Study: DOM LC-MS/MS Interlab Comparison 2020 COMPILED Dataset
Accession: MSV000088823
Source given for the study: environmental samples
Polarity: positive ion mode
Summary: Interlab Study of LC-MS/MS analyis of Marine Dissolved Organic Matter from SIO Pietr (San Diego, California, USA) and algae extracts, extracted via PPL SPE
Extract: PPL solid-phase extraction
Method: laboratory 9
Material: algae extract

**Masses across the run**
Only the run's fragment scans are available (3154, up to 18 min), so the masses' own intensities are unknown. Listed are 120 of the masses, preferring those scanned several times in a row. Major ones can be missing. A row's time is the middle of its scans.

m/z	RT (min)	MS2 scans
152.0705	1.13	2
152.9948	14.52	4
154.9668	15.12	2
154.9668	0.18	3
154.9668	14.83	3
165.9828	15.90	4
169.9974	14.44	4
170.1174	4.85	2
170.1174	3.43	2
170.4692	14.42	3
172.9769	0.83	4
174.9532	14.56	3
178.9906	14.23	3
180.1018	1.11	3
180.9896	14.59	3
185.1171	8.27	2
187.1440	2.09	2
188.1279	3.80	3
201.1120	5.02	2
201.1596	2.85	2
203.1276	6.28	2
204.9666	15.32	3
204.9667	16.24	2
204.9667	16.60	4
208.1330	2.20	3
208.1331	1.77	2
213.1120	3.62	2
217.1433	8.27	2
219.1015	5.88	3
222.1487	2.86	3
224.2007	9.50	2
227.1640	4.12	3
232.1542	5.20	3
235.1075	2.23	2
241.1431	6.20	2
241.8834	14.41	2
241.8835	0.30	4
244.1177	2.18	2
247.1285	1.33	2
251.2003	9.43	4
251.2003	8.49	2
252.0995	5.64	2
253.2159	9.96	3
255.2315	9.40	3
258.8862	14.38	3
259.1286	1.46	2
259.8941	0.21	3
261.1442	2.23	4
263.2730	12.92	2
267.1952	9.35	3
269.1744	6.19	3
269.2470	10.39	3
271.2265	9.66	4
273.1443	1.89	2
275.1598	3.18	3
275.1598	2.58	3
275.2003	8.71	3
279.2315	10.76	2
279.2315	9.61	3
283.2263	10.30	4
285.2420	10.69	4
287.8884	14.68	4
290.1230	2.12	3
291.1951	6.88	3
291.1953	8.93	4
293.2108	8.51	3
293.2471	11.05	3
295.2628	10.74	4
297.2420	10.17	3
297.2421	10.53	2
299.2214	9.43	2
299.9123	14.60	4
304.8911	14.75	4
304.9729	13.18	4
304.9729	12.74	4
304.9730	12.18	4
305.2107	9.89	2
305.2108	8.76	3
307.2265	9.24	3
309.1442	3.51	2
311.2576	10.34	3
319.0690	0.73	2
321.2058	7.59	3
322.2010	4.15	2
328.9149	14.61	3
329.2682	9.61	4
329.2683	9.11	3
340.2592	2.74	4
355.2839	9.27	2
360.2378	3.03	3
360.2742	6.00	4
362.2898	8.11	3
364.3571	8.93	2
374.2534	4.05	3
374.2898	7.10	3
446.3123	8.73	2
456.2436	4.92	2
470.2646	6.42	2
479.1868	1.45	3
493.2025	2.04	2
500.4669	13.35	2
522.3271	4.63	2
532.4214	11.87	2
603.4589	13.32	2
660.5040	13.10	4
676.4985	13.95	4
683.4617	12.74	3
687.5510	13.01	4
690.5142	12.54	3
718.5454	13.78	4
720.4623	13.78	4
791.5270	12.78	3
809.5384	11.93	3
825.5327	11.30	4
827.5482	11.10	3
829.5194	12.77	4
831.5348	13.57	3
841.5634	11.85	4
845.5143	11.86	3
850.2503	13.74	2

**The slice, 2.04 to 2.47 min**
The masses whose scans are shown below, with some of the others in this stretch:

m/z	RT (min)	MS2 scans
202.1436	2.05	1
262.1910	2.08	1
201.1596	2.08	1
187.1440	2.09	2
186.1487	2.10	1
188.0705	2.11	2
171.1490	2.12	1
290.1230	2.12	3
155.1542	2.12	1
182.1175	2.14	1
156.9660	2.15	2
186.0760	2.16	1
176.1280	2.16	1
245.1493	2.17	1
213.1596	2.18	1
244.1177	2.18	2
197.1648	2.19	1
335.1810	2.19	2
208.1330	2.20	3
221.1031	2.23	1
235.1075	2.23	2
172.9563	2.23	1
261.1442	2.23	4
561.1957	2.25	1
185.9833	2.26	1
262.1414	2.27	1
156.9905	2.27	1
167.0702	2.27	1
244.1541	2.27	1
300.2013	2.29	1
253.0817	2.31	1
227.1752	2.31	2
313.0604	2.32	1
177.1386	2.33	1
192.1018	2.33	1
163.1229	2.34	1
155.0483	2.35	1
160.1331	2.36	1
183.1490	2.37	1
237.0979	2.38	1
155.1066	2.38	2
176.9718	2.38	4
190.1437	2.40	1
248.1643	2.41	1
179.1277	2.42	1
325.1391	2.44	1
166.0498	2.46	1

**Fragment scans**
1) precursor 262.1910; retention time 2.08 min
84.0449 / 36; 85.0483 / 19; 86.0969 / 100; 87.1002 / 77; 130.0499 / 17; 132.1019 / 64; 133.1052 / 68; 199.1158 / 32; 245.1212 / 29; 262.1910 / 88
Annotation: Small ions: 86.0969 C5H12N+, 84.0449 C4H6NO+. No confident formula. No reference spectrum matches.

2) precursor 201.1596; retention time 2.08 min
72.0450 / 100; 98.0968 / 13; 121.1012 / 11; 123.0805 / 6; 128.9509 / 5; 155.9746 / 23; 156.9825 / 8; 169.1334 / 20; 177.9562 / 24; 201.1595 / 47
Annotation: C10H21N2O2+; most likely C10H20N2O2 as [M+H]+. No structure assigned. (p = 0.76).
Peaks:
  201.1595: precursor
  169.1334: C9H17N2O+ (loss of CH4O)
  123.0805: C8H11O+
  121.1012: C9H13+
  98.0968: C6H12N+
  72.0450: C3H6NO+

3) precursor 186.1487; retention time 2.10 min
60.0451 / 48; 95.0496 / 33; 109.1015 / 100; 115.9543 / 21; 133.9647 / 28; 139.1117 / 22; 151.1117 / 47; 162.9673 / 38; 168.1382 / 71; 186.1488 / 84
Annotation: C10H20NO2+; most likely C10H19NO2 as [M+H]+. No structure assigned. (p = 0.71).
Structure candidates for C10H19NO2 [M+H]+, most likely first:
  Atagabalin, CC1CC(CN)(CC(=O)O)CC1C 0.13
  not listed 0.87
Peaks:
  186.1488: precursor
  168.1382: C10H18NO+ (loss of H2O)
  151.1117: C10H15O+ (loss of H2O + NH3)
  139.1117: C9H15O+ (loss of CH5NO)
  109.1015: C8H13+ (loss of C2H7NO2)
  95.0496: C6H7O+
  60.0451: C2H6NO+

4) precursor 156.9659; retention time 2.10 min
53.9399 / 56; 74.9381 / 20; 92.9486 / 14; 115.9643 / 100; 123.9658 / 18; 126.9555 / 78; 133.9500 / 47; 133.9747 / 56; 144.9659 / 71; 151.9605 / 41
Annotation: Reads as inorganic or metal-containing ion. (p = 0.80)

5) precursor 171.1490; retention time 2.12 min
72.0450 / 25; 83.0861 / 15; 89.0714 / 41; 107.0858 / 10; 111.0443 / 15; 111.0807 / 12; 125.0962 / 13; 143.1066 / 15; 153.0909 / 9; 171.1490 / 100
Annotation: C9H19N2O+; most likely C9H18N2O as [M+H]+. No structure assigned. (p = 0.89).
Peaks:
  171.1490: precursor
  125.0962: C8H13O+ (loss of CH6N2)
  111.0807: C7H11O+ (loss of C2H8N2)
  107.0858: C8H11+
  89.0714: C3H9N2O+ (loss of C6H10)
  83.0861: C6H11+ (loss of C3H8N2O)
  72.0450: C3H6NO+ (loss of C6H13N)

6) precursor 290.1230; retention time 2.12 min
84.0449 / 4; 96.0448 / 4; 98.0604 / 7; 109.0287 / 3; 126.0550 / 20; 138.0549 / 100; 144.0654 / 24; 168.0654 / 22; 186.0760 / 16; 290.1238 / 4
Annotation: Composition C12H20NO7+; not identified further. (p = 1.00). Class: Organooxygen compounds.
Peaks:
  290.1238: precursor
  186.0760: C8H12NO4+
  168.0654: C8H10NO3+
  144.0654: C6H10NO3+
  138.0549: C7H8NO2+
  126.0550: C6H8NO2+
  98.0604: C5H8NO+
  96.0448: C5H6NO+
  84.0449: C4H6NO+

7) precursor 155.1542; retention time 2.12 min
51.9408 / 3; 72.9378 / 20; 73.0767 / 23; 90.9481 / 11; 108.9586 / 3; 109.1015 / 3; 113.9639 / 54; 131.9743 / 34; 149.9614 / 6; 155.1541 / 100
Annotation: Ion formula probably C9H19N2+. A better scan would help confirm this.

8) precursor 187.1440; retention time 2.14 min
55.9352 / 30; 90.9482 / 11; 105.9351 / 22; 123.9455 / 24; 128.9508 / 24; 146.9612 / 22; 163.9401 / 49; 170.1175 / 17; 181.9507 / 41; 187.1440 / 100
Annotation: Reads as inorganic or metal-containing ion. (p = 0.80)

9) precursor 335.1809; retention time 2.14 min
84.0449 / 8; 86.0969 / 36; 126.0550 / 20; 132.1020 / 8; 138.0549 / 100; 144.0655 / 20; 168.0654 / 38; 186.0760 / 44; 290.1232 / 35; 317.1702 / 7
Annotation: Ion formula probably C14H27N2O7+. (p = 0.77). Class: Organooxygen compounds.
Peaks:
  290.1232: C12H20NO7+ (loss of C2H7N)
  186.0760: C8H12NO4+
  168.0654: C8H10NO3+
  144.0655: C6H10NO3+
  138.0549: C7H8NO2+
  132.1020: C6H14NO2+
  126.0550: C6H8NO2+
  86.0969: C5H12N+
  84.0449: C4H6NO+

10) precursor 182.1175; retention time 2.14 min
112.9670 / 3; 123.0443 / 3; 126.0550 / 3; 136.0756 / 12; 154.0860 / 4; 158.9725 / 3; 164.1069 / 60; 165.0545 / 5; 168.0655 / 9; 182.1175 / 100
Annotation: C10H16NO2+; most likely C10H15NO2 as [M+H]+. No structure assigned. (p = 0.91).
Peaks:
  182.1175: precursor
  164.1069: C10H14NO+ (loss of H2O)
  154.0860: C8H12NO2+ (loss of C2H4)
  136.0756: C8H10NO+ (loss of C2H6O)
  126.0550: C6H8NO2+ (loss of C4H8)
  123.0443: C7H7O2+ (loss of C3H9N)

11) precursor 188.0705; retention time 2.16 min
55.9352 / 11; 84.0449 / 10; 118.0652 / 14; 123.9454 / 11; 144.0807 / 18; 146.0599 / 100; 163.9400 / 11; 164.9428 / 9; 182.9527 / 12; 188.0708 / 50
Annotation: Composition C11H10NO2+; not identified further. May be an in-source fragment. (p = 0.99).
Peaks:
  188.0708: precursor
  146.0599: C9H8NO+ (loss of C2H2O)
  144.0807: C10H10N+ (loss of CO2)
  118.0652: C8H8N+ (loss of C3H2O2)
  84.0449: C4H6NO+

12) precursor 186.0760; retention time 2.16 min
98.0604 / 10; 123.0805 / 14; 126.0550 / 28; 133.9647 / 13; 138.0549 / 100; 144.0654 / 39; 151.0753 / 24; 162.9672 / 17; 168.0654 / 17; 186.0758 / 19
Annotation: C8H12NO4+; most likely C8H15NO6 as [M+H-2H2O]+. No structure assigned. (p = 0.81).
Peaks:
  186.0758: precursor
  168.0654: C8H10NO3+ (loss of H2O)
  144.0654: C6H10NO3+ (loss of C2H2O)
  138.0549: C7H8NO2+ (loss of CH4O2)
  126.0550: C6H8NO2+ (loss of C2H4O2)
  98.0604: C5H8NO+ (loss of C3H4O3)

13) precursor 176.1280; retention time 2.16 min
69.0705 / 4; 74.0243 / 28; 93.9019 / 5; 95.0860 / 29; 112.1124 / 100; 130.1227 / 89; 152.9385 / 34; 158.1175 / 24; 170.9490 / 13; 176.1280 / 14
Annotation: C8H18NO3+; most likely C8H17NO3 as [M+H]+. No structure assigned. (p = 0.99). Class: Carboxylic acids and derivatives.
Structure candidates for C8H17NO3 [M+H]+, most likely first:
  2-amino-3-hydroxyoctanoic acid, CCCCCC(O)C(N)C(=O)O 0.39
  not listed 0.61
Peaks:
  176.1280: precursor
  158.1175: C8H16NO2+ (loss of H2O)
  130.1227: C7H16NO+ (loss of CH2O2)
  112.1124: C7H14N+ (loss of CH2O2 + H2O)
  95.0860: C7H11+
  74.0243: C2H4NO2+
  69.0705: C5H9+

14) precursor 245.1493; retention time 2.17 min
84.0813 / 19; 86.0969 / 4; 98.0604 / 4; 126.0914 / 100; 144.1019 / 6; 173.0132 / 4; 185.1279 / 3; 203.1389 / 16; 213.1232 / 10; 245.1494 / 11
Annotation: C11H21N2O4+; most likely C11H20N2O4 as [M+H]+. No structure assigned. (p = 0.89). Class: Carboxylic acids and derivatives.
Structure candidates for C11H20N2O4 [M+H]+, most likely first:
  methyl (2S)-2,6-diacetamidohexanoate, COC(=O)C(CCCCNC(C)=O)NC(C)=O (in silico) 0.15
  not listed 0.85
Peaks:
  245.1494: precursor
  213.1232: C10H17N2O3+ (loss of CH4O)
  203.1389: C9H19N2O3+ (loss of C2H2O)
  144.1019: C7H14NO2+
  126.0914: C7H12NO+
  98.0604: C5H8NO+
  86.0969: C5H12N+
  84.0813: C5H10N+

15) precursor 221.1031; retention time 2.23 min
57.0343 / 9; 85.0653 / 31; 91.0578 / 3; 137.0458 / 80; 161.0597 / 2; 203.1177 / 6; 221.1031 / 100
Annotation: C10H13N4O2+; most likely C10H12N4O2 as [M+H]+. No structure assigned. (p = 0.80). Class: Imidazopyrimidines.
Structure candidates for C10H12N4O2 [M+H]+, most likely first:
  CCC(=O)CCn1cnc2c(=O)[nH]cnc21 (in silico) 0.14
  not listed 0.86
Peaks:
  221.1031: precursor
  137.0458: C5H5N4O+ (loss of C5H8O)
  85.0653: C5H9O+
  57.0343: C3H5O+

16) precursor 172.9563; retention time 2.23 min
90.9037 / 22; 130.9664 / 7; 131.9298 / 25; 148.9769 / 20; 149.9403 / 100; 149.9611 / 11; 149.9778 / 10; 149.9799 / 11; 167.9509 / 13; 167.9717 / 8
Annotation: Reads as inorganic or metal-containing ion. (p = 0.80)

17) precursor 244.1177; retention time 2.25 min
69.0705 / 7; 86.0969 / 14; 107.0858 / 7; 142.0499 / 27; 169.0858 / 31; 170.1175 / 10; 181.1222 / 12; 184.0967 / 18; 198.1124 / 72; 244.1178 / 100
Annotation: Composition C11H18NO5+; not identified further. (p = 1.00). Class: Carboxylic acids and derivatives.
Peaks:
  244.1178: precursor
  198.1124: C10H16NO3+ (loss of CH2O2)
  184.0967: C9H14NO3+ (loss of C2H4O2)
  170.1175: C9H16NO2+ (loss of C2H2O3)
  169.0858: C9H13O3+ (loss of C2H5NO2)
  142.0499: C6H8NO3+
  107.0858: C8H11+
  86.0969: C5H12N+
  69.0705: C5H9+

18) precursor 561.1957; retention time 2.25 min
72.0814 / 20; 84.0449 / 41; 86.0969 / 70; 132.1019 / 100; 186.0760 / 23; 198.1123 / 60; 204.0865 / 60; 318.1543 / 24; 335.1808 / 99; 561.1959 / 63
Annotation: Ion formula probably C20H37N2O14S+. (p = 0.53).
Peaks:
  561.1959: precursor
  318.1543: C14H24NO7+
  204.0865: C8H14NO5+
  198.1123: C10H16NO3+
  186.0760: C8H12NO4+
  132.1019: C6H14NO2+
  86.0969: C5H12N+
  84.0449: C4H6NO+
  72.0814: C4H10N+

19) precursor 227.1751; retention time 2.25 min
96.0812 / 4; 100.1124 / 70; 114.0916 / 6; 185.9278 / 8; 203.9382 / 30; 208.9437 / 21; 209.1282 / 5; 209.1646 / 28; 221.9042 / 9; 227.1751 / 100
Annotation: C12H23N2O2+; most likely C12H22N2O2 as [M+H]+. No structure assigned. (p = 0.78).
Peaks:
  227.1751: precursor
  209.1646: C12H21N2O+ (loss of H2O)
  114.0916: C6H12NO+
  100.1124: C6H14N+
  96.0812: C6H10N+

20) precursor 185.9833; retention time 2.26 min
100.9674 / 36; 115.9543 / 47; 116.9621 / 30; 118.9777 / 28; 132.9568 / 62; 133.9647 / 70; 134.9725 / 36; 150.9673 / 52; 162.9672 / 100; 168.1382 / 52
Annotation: Reads as inorganic or metal-containing ion. (p = 0.80)

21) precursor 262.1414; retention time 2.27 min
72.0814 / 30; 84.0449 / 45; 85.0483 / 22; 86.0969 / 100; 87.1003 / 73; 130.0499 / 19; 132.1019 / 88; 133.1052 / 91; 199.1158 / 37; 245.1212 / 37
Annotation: Small ions: 132.1019 C6H14NO2+, 130.0499 C5H8NO3+, 86.0969 C5H12N+, 84.0449 C4H6NO+. No confident formula. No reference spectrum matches.

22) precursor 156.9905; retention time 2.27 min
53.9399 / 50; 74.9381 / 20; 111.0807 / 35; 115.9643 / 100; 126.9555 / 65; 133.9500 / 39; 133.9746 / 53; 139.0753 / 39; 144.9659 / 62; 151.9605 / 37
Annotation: Reads as inorganic or metal-containing ion. (p = 0.80)

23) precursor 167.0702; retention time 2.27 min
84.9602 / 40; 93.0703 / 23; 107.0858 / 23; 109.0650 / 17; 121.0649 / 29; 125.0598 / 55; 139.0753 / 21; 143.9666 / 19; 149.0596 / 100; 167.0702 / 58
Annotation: C9H11O3+; most likely C9H10O3 as [M+H]+. No structure assigned. (p = 0.81).
Peaks:
  167.0702: precursor
  149.0596: C9H9O2+ (loss of H2O)
  139.0753: C8H11O2+ (loss of CO)
  125.0598: C7H9O2+ (loss of C2H2O)
  121.0649: C8H9O+ (loss of CH2O2)
  109.0650: C7H9O+ (loss of C2H2O2)
  93.0703: C7H9+ (loss of C2H2O3)

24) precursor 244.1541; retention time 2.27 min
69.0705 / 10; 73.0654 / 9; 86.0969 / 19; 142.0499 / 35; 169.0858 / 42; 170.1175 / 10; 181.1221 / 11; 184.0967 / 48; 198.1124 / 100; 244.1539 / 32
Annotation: Composition C12H22NO4+; not identified further. (p = 0.99).
Peaks:
  244.1539: precursor
  198.1124: C10H16NO3+ (loss of C2H6O)
  184.0967: C9H14NO3+ (loss of C3H8O)
  181.1221: C11H17O2+ (loss of CH5NO2)
  170.1175: C9H16NO2+ (loss of C3H6O2)
  169.0858: C9H13O3+ (loss of C3H9NO)
  142.0499: C6H8NO3+
  86.0969: C5H12N+
  73.0654: C4H9O+
  69.0705: C5H9+

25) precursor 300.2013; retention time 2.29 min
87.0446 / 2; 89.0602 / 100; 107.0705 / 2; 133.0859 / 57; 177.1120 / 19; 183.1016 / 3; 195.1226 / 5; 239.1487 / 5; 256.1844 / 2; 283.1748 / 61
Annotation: Best structure, with high confidence: Hexaethylene glycol, OCCOCCOCCOCCOCCOCCO (C12H26O7, [M+NH4]+). (p = 0.94). Class: Organooxygen compounds.
Structure candidates for C12H26O7 [M+NH4]+, most likely first:
  Hexaethylene glycol, OCCOCCOCCOCCOCCOCCO 0.94
  not listed 0.06
Peaks:
  283.1748: C12H27O7+ (loss of NH3)
  239.1487: C10H23O6+ (loss of C2H7NO)
  195.1226: C8H19O5+
  133.0859: C6H13O3+
  89.0602: C4H9O2+

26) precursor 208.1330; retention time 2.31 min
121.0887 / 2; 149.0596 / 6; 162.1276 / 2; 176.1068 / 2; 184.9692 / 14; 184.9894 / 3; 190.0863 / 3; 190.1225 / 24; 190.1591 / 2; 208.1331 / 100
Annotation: Ion formula probably C12H18NO2+. (p = 0.65).
Peaks:
  208.1331: precursor
  190.1225: C12H16NO+ (loss of H2O)
  176.1068: C11H14NO+ (loss of CH4O)
  162.1276: C11H16N+ (loss of CH2O2)
  149.0596: C9H9O2+ (loss of C3H9N)

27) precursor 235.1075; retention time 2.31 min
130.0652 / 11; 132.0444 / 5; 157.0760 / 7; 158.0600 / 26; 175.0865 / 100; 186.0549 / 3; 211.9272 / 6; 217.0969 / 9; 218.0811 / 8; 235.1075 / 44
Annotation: C12H15N2O3+; most likely C12H14N2O3 as [M+H]+. No structure assigned. (p = 0.93).
Structure candidates for C12H14N2O3 [M+H]+, most likely first:
  COC(=O)C(N)CC1C(=O)Nc2ccccc21 (in silico) 0.15
  COC(=O)CC1c2ccccc2NC(=O)C1N 0.05
  COC(=O)C1CC2c3ccccc3NOC2N1 0.05
  COC(=O)C1CC2(O)c3ccccc3NC2N1 0.05
  not listed 0.70
Peaks:
  235.1075: precursor
  218.0811: C12H12NO3+ (loss of NH3)
  217.0969: C12H13N2O2+ (loss of H2O)
  175.0865: C10H11N2O+ (loss of C2H4O2)
  158.0600: C10H8NO+ (loss of C2H7NO2)
  157.0760: C10H9N2+ (loss of C2H6O3)
  132.0444: C8H6NO+
  130.0652: C9H8N+

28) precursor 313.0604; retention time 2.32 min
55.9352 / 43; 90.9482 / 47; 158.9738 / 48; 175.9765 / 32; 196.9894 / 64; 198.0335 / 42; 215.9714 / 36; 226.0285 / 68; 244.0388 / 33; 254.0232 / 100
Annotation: Probably not a sample metabolite as such: iron adduct ion, FeC12H19NO5+. (p = 0.92)

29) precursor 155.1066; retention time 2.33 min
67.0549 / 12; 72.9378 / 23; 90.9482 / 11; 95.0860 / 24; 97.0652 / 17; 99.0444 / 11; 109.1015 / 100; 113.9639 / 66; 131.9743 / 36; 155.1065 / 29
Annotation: C9H15O2+; most likely C9H14O2 as [M+H]+. No structure assigned. (p = 0.81).
Structure candidates for C9H14O2 [M+H]+, most likely first:
  4-Oxo-2-nonenal, CCCCCC(=O)C=CC=O 0.06
  5-pentyl-3H-furan-2-one, CCCCCC1=CCC(=O)O1 0.06
  2-propan-2-ylcyclohexane-1,4-dione, CC(C)C1CC(=O)CCC1=O 0.03
  not listed 0.85
Peaks:
  155.1065: precursor
  109.1015: C8H13+ (loss of CH2O2)
  99.0444: C5H7O2+ (loss of C4H8)
  97.0652: C6H9O+ (loss of C3H6O)
  95.0860: C7H11+ (loss of C2H4O2)
  67.0549: C5H7+ (loss of C4H8O2)

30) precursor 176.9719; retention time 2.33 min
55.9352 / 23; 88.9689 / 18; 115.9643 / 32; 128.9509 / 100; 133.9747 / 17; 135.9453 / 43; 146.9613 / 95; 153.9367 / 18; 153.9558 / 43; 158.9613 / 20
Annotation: Reads as inorganic or metal-containing ion. (p = 0.80)

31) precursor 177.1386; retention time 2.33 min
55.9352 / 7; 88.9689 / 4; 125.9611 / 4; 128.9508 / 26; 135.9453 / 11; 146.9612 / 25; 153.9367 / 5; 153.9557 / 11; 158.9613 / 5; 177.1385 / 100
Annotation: No confident formula. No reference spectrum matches.

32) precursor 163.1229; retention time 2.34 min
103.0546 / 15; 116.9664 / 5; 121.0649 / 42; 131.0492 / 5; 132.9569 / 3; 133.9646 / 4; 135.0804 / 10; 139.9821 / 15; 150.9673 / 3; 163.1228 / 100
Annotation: Ion formula probably C10H15N2+. Another ion of the same compound would help confirm this.

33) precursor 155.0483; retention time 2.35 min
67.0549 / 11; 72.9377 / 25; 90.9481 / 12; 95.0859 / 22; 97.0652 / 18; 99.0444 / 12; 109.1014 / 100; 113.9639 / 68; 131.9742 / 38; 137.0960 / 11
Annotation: No confident formula. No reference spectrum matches.

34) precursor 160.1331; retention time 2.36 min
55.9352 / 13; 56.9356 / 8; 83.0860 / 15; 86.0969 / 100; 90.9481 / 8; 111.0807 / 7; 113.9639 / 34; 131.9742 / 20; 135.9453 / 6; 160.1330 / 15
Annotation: Composition C8H18NO2+; not identified further. A better scan would help confirm this. (p = 0.98).
Peaks:
  160.1330: precursor
  111.0807: C7H11O+
  86.0969: C5H12N+ (loss of C3H6O2)
  83.0860: C6H11+ (loss of C2H7NO2)

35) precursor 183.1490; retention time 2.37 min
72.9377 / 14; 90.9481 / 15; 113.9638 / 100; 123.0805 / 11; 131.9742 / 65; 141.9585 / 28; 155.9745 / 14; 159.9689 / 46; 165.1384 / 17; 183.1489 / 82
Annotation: Ion formula probably C10H19N2O+. Some main peaks are unassigned, so the spectrum may be mixed.

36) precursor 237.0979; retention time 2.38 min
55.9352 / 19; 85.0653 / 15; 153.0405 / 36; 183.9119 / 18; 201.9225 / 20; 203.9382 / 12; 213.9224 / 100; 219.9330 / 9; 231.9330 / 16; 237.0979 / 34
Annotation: Small ions: 85.0653 C5H9O+. No confident formula. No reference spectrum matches.

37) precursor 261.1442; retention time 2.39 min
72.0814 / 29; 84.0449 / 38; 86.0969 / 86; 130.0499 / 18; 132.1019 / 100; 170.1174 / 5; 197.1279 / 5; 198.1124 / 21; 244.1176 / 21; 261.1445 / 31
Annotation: Neutral formula C11H20N2O5 ([M+H]+); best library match gamma-Glutamylleucine, SMILES CC(C)CC(NC(=O)CCC(N)C(=O)O)C(=O)O. Stereochemistry is not determined. Class: Organic acids and derivatives > Carboxylic acids and derivatives.
Peaks:
  261.1445: precursor
  244.1176: C11H18NO5+ (loss of NH3)
  198.1124: C10H16NO3+ (loss of CH5NO2)
  170.1174: C9H16NO2+ (loss of C2H5NO3)
  132.1019: C6H14NO2+
  130.0499: C5H8NO3+
  86.0969: C5H12N+
  84.0449: C4H6NO+

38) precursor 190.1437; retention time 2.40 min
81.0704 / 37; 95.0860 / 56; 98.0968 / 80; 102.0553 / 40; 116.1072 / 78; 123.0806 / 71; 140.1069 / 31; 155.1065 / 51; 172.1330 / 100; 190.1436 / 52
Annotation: C9H20NO3+; most likely C9H19NO3 as [M+H]+. No structure assigned. (p = 0.94).
Peaks:
  190.1436: precursor
  172.1330: C9H18NO2+ (loss of H2O)
  155.1065: C9H15O2+ (loss of H2O + NH3)
  140.1069: C8H14NO+
  123.0806: C8H11O+
  116.1072: C6H14NO+ (loss of C3H6O2)
  102.0553: C4H8NO2+ (loss of C5H12O)
  98.0968: C6H12N+ (loss of C3H8O3)
  95.0860: C7H11+
  81.0704: C6H9+

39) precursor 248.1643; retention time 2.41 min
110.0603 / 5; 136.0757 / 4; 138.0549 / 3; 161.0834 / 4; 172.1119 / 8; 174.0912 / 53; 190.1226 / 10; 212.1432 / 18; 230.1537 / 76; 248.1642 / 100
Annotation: C15H22NO2+; most likely C15H21NO2 as [M+H]+. No structure assigned. (p = 0.96).
Structure candidates for C15H21NO2 [M+H]+, most likely first:
  Cc1cccc(C(=O)C2CC(C)(C)OC2(C)C)n1 0.05
  Cc1ccnc(C(=O)C2CC(C)(C)OC2(C)C)c1 0.05
  not listed 0.90
Peaks:
  248.1642: precursor
  230.1537: C15H20NO+ (loss of H2O)
  212.1432: C15H18N+ (loss of 2 H2O)
  190.1226: C12H16NO+ (loss of C3H6O)
  174.0912: C11H12NO+ (loss of C4H10O)
  172.1119: C12H14N+ (loss of C3H8O2)
  138.0549: C7H8NO2+
  136.0757: C8H10NO+
  110.0603: C6H8NO+

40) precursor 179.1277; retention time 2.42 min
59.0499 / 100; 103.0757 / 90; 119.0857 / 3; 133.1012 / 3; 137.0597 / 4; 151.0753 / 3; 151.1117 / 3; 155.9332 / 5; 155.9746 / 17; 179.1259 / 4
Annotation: C8H19O4+; most likely C8H18O4 as [M+H]+. No structure assigned. A better scan would help confirm this. (p = 0.92).
Structure candidates for C8H18O4 [M+H]+, most likely first:
  2-(2-(2-ethoxyethoxy)ethoxy)ethanol, COCCOCCOCCOC 0.12
  not listed 0.88
Peaks:
  103.0757: C5H11O2+ (loss of C3H8O2)
  59.0499: C3H7O+

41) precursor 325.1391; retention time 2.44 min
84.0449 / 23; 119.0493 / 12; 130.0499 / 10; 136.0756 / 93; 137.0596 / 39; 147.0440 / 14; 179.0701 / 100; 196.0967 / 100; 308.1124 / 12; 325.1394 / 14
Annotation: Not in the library, but it fragments like Glutamyltyrosine (NC(CCC(=O)NC(Cc1ccc(O)cc1)C(=O)O)C(=O)O) offset by +14.0157 = +CH2. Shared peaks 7, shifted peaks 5. That gives C15H20N2O6 ([M+H]+). Probably one more CH2 (methylated form or homolog); the site is not known.
Peaks:
  325.1394: precursor
  196.0967: C10H14NO3+
  179.0701: C10H11O3+
  147.0440: C9H7O2+
  137.0596: C8H9O2+
  136.0756: C8H10NO+
  130.0499: C5H8NO3+
  119.0493: C8H7O+
  84.0449: C4H6NO+

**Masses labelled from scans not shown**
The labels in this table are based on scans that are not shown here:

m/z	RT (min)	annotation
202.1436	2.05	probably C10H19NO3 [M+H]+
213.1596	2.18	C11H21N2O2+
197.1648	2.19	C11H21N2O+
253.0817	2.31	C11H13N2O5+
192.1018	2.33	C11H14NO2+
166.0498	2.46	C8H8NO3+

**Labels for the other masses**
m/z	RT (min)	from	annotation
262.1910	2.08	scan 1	unlabelled
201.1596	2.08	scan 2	probably C10H20N2O2 [M+H]+
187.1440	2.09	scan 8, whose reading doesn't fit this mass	unlabelled
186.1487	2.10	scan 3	probably C10H19NO2 [M+H]+
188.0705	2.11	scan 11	C11H10NO2+
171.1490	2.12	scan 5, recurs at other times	probably C9H18N2O [M+H]+ (perhaps background, or a peak's tail)
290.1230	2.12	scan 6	C12H20NO7+
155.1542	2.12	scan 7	tentatively C9H19N2+
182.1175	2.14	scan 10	probably C10H15NO2 [M+H]+
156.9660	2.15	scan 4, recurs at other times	probably an inorganic or metal-containing ion (perhaps background, or a peak's tail)
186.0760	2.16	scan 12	probably C8H15NO6 [M+H-2H2O]+
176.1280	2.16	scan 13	probably C8H17NO3 [M+H]+
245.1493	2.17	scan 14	probably C11H20N2O4 [M+H]+
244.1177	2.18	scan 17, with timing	probably [M+H-NH3]+ of the molecule that gives 261.1442 (putatively gamma-Glutamylleucine or an isomer)
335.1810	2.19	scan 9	tentatively C14H27N2O7+
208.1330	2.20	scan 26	tentatively C12H18NO2+
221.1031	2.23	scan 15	probably C10H12N4O2 [M+H]+
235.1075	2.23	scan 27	probably C12H14N2O3 [M+H]+
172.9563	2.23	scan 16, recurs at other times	probably an inorganic or metal-containing ion (perhaps background, or a peak's tail)
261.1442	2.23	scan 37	putatively gamma-Glutamylleucine or an isomer, C11H20N2O5 [M+H]+
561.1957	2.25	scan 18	tentatively C20H37N2O14S+
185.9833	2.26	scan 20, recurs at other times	probably an inorganic or metal-containing ion (perhaps background, or a peak's tail)
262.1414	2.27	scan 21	unlabelled
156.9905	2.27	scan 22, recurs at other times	probably an inorganic or metal-containing ion (perhaps background, or a peak's tail)
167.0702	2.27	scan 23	probably C9H10O3 [M+H]+
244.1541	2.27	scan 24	C12H22NO4+
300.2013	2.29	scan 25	Hexaethylene glycol, C12H26O7 [M+NH4]+, usually a lab contaminant
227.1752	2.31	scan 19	probably C12H22N2O2 [M+H]+
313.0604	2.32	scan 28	probably an iron adduct ion
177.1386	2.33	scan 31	unlabelled
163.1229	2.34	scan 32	tentatively C10H15N2+
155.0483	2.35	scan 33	unlabelled
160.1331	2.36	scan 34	probably C8H18NO2+
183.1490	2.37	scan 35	tentatively C10H19N2O+ (the spectrum may be mixed)
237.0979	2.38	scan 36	unlabelled
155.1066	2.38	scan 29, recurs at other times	probably C9H14O2 [M+H]+ (perhaps background, or a peak's tail)
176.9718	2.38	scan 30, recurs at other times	probably an inorganic or metal-containing ion (perhaps background, or a peak's tail)
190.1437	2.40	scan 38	probably C9H19NO3 [M+H]+
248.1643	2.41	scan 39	probably C15H21NO2 [M+H]+
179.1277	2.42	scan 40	probably C8H18O4 [M+H]+
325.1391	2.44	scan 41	probably C15H20N2O6 [M+H]+

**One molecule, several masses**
- At 2.23 min, 2 masses probably come from one molecule, putatively gamma-Glutamylleucine or an isomer (C11H20N2O5): 261.1442 [M+H]+ and 244.1177 [M+H-NH3]+.